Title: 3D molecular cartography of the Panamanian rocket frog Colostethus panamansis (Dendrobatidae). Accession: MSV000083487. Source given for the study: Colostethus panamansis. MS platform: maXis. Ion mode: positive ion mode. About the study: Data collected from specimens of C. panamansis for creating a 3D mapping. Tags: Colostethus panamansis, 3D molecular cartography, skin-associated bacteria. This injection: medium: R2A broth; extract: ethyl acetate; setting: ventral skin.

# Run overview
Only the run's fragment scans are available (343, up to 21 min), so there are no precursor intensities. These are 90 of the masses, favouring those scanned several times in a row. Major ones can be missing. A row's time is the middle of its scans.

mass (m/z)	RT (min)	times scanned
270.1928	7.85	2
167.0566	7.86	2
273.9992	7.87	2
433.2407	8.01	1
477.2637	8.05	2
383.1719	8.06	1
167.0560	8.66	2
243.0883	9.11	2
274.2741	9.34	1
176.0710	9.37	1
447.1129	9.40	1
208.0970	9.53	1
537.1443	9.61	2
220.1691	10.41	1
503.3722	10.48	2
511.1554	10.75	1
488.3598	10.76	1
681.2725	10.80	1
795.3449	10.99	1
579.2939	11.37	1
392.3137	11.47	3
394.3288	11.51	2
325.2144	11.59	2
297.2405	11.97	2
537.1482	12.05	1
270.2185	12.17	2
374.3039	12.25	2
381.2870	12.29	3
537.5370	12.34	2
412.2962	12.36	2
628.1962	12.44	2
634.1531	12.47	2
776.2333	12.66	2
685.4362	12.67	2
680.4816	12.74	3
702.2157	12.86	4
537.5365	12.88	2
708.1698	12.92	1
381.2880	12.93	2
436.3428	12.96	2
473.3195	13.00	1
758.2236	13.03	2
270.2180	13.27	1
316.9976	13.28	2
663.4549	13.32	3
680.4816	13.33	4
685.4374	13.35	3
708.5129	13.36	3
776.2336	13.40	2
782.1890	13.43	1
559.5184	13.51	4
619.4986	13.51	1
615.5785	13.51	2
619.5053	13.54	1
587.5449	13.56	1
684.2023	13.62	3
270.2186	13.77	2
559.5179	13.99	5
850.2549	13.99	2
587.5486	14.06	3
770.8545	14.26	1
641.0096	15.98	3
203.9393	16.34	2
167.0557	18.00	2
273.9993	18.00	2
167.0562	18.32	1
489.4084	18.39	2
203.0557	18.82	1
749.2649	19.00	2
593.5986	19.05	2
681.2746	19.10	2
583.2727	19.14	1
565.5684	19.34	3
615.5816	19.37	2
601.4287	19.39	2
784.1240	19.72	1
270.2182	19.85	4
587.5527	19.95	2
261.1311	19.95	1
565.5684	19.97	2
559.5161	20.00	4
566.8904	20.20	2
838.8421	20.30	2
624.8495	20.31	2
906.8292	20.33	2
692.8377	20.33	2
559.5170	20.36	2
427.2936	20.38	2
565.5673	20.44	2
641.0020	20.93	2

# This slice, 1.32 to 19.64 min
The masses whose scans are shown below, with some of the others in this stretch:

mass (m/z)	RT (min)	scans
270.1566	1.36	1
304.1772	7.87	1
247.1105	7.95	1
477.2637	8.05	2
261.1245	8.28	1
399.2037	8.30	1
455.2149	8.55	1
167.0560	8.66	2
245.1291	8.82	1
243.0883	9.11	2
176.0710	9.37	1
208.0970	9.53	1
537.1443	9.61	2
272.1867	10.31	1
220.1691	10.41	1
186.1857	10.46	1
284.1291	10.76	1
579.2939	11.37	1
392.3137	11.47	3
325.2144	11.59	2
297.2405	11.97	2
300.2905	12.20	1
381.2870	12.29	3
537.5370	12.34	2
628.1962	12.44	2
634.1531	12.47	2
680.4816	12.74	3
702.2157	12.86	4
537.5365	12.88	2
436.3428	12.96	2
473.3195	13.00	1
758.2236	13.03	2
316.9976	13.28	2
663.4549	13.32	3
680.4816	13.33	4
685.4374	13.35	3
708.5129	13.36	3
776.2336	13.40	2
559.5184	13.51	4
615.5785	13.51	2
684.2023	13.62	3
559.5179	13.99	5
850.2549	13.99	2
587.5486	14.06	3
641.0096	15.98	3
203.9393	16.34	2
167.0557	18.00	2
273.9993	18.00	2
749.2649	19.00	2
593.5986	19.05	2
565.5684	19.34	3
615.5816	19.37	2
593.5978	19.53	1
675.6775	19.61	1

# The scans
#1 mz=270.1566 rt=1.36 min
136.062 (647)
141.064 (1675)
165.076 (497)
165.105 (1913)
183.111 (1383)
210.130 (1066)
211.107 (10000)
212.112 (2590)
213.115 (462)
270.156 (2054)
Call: Likely formula C11H19N5O3 ([M+H]+, ion C11H20N5O3+).
Assigned peaks: 136.062 C5H6N5+; 165.076 C7H9N4O+; 211.107 C10H15N2O3+ loss of CH5N3; 270.156 C11H20N5O3+ (precursor)
Possible structures for C11H19N5O3 [M+H]+ (probability): N=C(N)NCCCC1NC(=O)C2CC(O)CN2C1=O (in silico), p=0.15; NC(N)=NCCCC1NC2CCC(C(=O)O)N2C1=O (in silico), p=0.03; something else, p=0.82

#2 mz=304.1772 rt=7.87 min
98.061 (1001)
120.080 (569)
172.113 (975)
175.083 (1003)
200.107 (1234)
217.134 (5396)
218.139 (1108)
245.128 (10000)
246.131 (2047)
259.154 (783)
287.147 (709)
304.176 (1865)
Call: [M+H]+ of C15H21N5O2; probably N=C(N)NCCCC1NC(=O)C(Cc2ccccc2)NC1=O or a near isomer.
Assigned peaks: 98.061 C5H8NO+; 120.080 C8H10N+; 172.113 C12H14N+; 200.107 C13H14NO+; 217.134 C13H17N2O+ loss of C2H5N3O; 245.128 C14H17N2O2+ loss of CH5N3; 259.154 C14H19N4O+ loss of CH3NO; 287.147 C15H19N4O2+ loss of NH3; 304.176 C15H22N5O2+ (precursor)

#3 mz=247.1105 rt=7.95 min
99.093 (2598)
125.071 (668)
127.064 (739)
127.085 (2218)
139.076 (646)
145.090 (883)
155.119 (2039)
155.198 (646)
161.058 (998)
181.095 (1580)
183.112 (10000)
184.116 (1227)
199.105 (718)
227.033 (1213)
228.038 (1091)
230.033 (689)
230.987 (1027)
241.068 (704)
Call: Likely formula C10H18N2O3S ([M+H]+, ion C10H19N2O3S+). A better scan would help confirm this.
Assigned peaks: 99.093 C5H11N2+; 125.071 C6H9N2O+; 127.085 C6H11N2O+; 139.076 C8H11O2+; 155.119 C8H15N2O+ loss of C2H4O2S; 181.095 C9H13N2O2+; 183.112 C9H15N2O2+ loss of CH4OS

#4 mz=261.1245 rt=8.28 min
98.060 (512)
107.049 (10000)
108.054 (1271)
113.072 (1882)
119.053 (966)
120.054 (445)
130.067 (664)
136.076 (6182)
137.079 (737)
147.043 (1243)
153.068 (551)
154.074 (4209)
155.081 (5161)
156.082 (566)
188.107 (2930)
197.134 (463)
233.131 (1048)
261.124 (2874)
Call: Formula C14H16N2O3, ion [M+H]+. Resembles cyclo(tyrosyl-prolyl) (O=C1C(Cc2ccc(O)cc2)N=C(O)C2CCCN12) but not peak for peak; possibly an isomer.
Assigned peaks: 98.060 C5H8NO+; 107.049 C7H7O+; 113.072 C5H9N2O+; 136.076 C8H10NO+; 147.043 C9H7O2+; 153.068 C12H9+; 155.081 C7H11N2O2+; 188.107 C12H14NO+ loss of C2H3NO2; 233.131 C13H17N2O2+ loss of CO; 261.124 C14H17N2O3+ (precursor)

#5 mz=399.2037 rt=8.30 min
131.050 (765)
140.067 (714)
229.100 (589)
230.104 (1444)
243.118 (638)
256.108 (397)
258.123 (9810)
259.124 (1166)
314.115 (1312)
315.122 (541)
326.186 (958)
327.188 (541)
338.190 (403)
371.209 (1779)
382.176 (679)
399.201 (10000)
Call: Precursor loses CO to 371.209. Tentative formulas, best first: C21H27N4O4+, score 0.71; C18H31N4O4S+, score 0.09. Top candidate: [M+H]+ of C21H26N4O4. Assuming C21H27N4O4+: assigned product ions: 382.176 C21H24N3O4+, 371.209 C20H27N4O3+, 338.190 C20H24N3O2+, 326.186 C19H24N3O2+, 315.122 C19H15N4O+, 314.115 C16H16N3O4+, 258.123 C14H16N3O2+, 256.108 C14H14N3O2+, 243.118 C19H15+, 131.050 C9H7O+. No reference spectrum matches.

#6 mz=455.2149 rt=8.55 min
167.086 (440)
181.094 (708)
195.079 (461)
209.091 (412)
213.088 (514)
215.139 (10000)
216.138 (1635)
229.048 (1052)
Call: Likely formula C20H30N4O8 ([M+H]+, ion C20H31N4O8+).
Assigned peaks: 167.086 C13H11+; 181.094 C4H13N4O4+; 195.079 C14H11O+; 209.091 C10H13N2O3+; 213.088 C9H13N2O4+; 215.139 C10H19N2O3+; 216.138 C14H18NO+
Possible structures for C20H30N4O8 [M+H]+ (probability): CC(C)C(NC(=O)C1CCCN1C(=O)C(CCC(=O)O)NC(=O)C1CCC(=O)N1)C(=O)O (in silico), p=0.22; something else, p=0.78

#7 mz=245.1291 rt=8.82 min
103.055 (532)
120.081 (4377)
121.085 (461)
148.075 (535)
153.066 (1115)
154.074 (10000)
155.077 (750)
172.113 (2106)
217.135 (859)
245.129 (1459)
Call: The ion is C14H17N2O2+.
Assigned peaks: 103.055 C8H7+; 120.081 C8H10N+; 148.075 C9H10NO+ loss of C5H7NO; 153.066 C7H9N2O2+ loss of C7H8; 172.113 C12H14N+ loss of C2H3NO2; 217.135 C13H17N2O+ loss of CO; 245.129 C14H17N2O2+ (precursor)

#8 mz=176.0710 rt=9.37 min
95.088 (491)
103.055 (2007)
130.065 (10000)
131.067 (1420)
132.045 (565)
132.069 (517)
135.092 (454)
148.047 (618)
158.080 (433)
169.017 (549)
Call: Tentatively Indole-3-acetic acid, O=C(O)Cc1c[nH]c2ccccc12 (C10H9NO2, [M+H]+).
Assigned peaks: 103.055 C8H7+ loss of C2H3NO2; 130.065 C9H8N+ loss of CH2O2; 132.045 C8H6NO+ loss of C2H4O
Possible structures for C10H9NO2 [M+H]+ (probability): Indole-3-acetic acid, O=C(O)Cc1c[nH]c2ccccc12, p=0.69; something else, p=0.31

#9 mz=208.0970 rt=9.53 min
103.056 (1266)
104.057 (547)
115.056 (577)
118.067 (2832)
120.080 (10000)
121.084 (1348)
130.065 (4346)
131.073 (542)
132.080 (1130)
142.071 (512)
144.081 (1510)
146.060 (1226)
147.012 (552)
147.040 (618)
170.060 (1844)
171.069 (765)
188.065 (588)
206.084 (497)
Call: Likely formula C11H13NO3 ([M+H]+, ion C11H14NO3+).
Assigned peaks: 115.056 C9H7+ loss of C2H7NO3; 118.067 C8H8N+ loss of C3H6O3; 120.080 C8H10N+ loss of C3H4O3; 130.065 C9H8N+ loss of C2H6O3; 132.080 C9H10N+ loss of C2H4O3; 144.081 C10H10N+ loss of CH2O2 + H2O; 146.060 C9H8NO+ loss of C2H6O2

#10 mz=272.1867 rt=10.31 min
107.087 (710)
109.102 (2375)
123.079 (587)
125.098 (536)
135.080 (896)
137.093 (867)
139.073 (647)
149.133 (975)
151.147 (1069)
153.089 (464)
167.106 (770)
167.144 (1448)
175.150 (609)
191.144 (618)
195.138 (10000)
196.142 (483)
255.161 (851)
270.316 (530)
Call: The ion is C14H26NO4+. This ion alone may not settle the call.
Assigned peaks: 107.087 C8H11+; 109.102 C8H13+; 123.079 C8H11O+; 135.080 C9H11O+; 149.133 C11H17+; 151.147 C11H19+; 167.106 C10H15O2+; 167.144 C11H19O+; 191.144 C13H19O+; 195.138 C12H19O2+ loss of C2H7NO2; 255.161 C14H23O4+ loss of NH3

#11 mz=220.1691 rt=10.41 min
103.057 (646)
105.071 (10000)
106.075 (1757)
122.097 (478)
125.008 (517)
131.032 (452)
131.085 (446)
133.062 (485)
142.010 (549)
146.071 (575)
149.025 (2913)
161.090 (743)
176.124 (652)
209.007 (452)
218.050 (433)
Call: Tentative formulas, best first: C14H22NO+, score 0.35. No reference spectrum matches.

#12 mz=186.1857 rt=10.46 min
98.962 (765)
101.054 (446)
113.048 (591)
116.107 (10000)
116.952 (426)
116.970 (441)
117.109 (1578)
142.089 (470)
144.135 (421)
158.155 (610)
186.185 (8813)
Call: Likely formula C11H23NO ([M+H]+, ion C11H24NO+).
Assigned peaks: 116.107 C6H14NO+ loss of C5H10; 158.155 C9H20NO+ loss of C2H4; 186.185 C11H24NO+ (precursor)
Possible structures for C11H23NO [M+H]+ (probability): N-pentylhexanamide, CCCCCNC(=O)CCCCC, p=0.31; 4-methyl-N-pentylpentanamide, CCCCCNC(=O)CCC(C)C, p=0.03; something else, p=0.66

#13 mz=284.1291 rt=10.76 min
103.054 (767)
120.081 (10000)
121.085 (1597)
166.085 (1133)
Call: [M+H]+ of C17H17NO3; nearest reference O=C(Cc1ccccc1)NC(Cc1ccccc1)C(=O)O, or a close isomer.
Assigned peaks: 103.054 C8H7+; 120.081 C8H10N+; 166.085 C9H12NO2+

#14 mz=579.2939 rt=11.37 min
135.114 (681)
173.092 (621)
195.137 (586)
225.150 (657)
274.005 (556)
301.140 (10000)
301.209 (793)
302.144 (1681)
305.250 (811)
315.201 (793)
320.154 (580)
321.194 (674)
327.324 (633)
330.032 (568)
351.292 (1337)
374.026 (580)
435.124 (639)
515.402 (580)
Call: Ion formula probably C32H44NaO8+.
Assigned peaks: 173.092 C10H14NaO+; 225.150 C13H21O3+; 305.250 C20H33O2+; 321.194 C15H29O7+; 351.292 C22H39O3+

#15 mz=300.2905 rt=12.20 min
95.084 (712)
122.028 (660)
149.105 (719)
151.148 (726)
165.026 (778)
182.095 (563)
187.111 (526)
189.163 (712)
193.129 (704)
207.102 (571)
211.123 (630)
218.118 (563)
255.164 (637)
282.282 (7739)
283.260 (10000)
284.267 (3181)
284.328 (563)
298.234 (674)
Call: [M+H]+ of C18H37NO2; probably Palmitoylethanolamide, CCCCCCCCCCCCCCCC(=O)NCCO or a near isomer. A better scan would help confirm this.
Assigned peaks: 95.084 C7H11+; 151.148 C11H19+; 282.282 C18H36NO+ loss of H2O; 283.260 C18H35O2+ loss of NH3

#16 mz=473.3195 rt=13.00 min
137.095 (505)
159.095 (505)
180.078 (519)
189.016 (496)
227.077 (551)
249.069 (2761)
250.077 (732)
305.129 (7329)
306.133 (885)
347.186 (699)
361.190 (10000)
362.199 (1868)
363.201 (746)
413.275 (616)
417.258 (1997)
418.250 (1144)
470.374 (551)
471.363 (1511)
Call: Likely formula C29H45O3P ([M+H]+, ion C29H46O3P+).
Assigned peaks: 305.129 C17H22O3P+; 361.190 C21H30O3P+; 417.258 C25H38O3P+ loss of C4H8
Possible structures for C29H45O3P [M+H]+ (probability): CC(C)(C)c1ccc(OP(C)(=O)Oc2ccc(C(C)(C)C)cc2C(C)(C)C)c(C(C)(C)C)c1, p=0.25; bis(2,4-ditert-butylphenyl) methyl phosphite, COP(Oc1ccc(C(C)(C)C)cc1C(C)(C)C)Oc1ccc(C(C)(C)C)cc1C(C)(C)C, p=0.14; Cc1cc(C(C)(C)C)c(OP(O)Oc2ccc(C(C)(C)C)cc2C(C)(C)C)c(C(C)(C)C)c1, p=0.11; something else, p=0.50

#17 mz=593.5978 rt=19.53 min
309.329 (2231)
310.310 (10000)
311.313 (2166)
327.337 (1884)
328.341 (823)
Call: Likely formula C38H76N2O2 ([M+H]+, ion C38H77N2O2+).
Assigned peaks: 309.329 C20H41N2+; 310.310 C20H40NO+; 327.337 C20H43N2O+
Possible structures for C38H76N2O2 [M+H]+ (probability): CCCCCCCCCCCCCCCCCC(=O)NCCNC(=O)CCCCCCCCCCCCCCCCC, p=0.61; something else, p=0.39

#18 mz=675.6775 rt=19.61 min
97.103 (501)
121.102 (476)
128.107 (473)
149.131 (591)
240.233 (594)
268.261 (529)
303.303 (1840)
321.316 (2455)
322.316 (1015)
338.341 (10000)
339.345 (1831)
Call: The ion is C44H87N2O2+. Class: Fatty Acyls.
Assigned peaks: 121.102 C9H13+; 128.107 C7H14NO+; 240.233 C15H30NO+; 268.261 C17H34NO+; 321.316 C22H41O+; 338.341 C22H44NO+

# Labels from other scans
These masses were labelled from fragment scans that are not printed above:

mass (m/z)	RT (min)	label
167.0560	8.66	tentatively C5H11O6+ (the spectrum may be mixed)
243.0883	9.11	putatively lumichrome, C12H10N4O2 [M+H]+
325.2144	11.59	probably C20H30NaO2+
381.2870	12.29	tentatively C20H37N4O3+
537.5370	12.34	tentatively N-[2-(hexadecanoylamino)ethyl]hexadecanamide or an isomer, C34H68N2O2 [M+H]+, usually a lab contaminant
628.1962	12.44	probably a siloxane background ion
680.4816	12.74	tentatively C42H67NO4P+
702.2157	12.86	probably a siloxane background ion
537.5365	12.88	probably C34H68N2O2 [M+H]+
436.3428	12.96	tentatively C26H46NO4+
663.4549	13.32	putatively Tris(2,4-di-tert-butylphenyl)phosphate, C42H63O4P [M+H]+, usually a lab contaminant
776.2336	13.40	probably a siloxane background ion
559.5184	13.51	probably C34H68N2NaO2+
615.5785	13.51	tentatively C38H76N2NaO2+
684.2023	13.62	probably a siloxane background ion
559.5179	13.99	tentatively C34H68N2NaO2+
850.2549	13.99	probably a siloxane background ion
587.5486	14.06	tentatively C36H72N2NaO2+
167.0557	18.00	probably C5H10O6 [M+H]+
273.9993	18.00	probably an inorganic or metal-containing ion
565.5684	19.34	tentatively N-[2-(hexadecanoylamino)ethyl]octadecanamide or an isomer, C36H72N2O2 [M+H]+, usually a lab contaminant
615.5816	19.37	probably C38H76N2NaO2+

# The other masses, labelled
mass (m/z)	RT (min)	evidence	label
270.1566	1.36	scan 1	probably C11H19N5O3 [M+H]+
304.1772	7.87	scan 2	likely N=C(N)NCCCC1NC(=O)C(Cc2ccccc2)NC1=O or an isomer, C15H21N5O2 [M+H]+
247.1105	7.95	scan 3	probably C10H18N2O3S [M+H]+
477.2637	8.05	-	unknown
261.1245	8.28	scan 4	tentatively cyclo(tyrosyl-prolyl) or an isomer, C14H16N2O3 [M+H]+
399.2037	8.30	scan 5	unknown
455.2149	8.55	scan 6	probably C20H30N4O8 [M+H]+
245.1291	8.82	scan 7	C14H17N2O2+
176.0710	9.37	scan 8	tentatively Indole-3-acetic acid, C10H9NO2 [M+H]+
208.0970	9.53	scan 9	probably C11H13NO3 [M+H]+
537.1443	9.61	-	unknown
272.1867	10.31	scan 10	probably C14H26NO4+
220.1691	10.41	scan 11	unknown
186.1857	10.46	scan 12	probably C11H23NO [M+H]+
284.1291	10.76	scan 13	tentatively O=C(Cc1ccccc1)NC(Cc1ccccc1)C(=O)O or an isomer, C17H17NO3 [M+H]+
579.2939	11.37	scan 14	tentatively C32H44NaO8+
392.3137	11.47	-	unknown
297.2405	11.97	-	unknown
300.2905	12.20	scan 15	likely Palmitoylethanolamide or an isomer, C18H37NO2 [M+H]+
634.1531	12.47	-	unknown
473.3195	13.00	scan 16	probably C29H45O3P [M+H]+
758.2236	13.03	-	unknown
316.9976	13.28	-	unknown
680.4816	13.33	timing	probably [M+NH4]+ of the molecule that gives 663.4549 (putatively Tris(2,4-di-tert-butylphenyl)phosphate), usually a lab contaminant
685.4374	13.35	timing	probably [M+Na]+ of the molecule that gives 663.4549 (putatively Tris(2,4-di-tert-butylphenyl)phosphate), usually a lab contaminant
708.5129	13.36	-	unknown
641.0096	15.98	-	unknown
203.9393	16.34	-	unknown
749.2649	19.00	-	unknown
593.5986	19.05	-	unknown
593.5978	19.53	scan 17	probably C38H76N2O2 [M+H]+
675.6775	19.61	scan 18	C44H87N2O2+

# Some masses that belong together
- At 13.32 min, 3 masses probably come from one molecule, putatively Tris(2,4-di-tert-butylphenyl)phosphate (C42H63O4P), usually a lab contaminant: 663.4549 [M+H]+, 685.4374 [M+Na]+ and 680.4816 [M+NH4]+.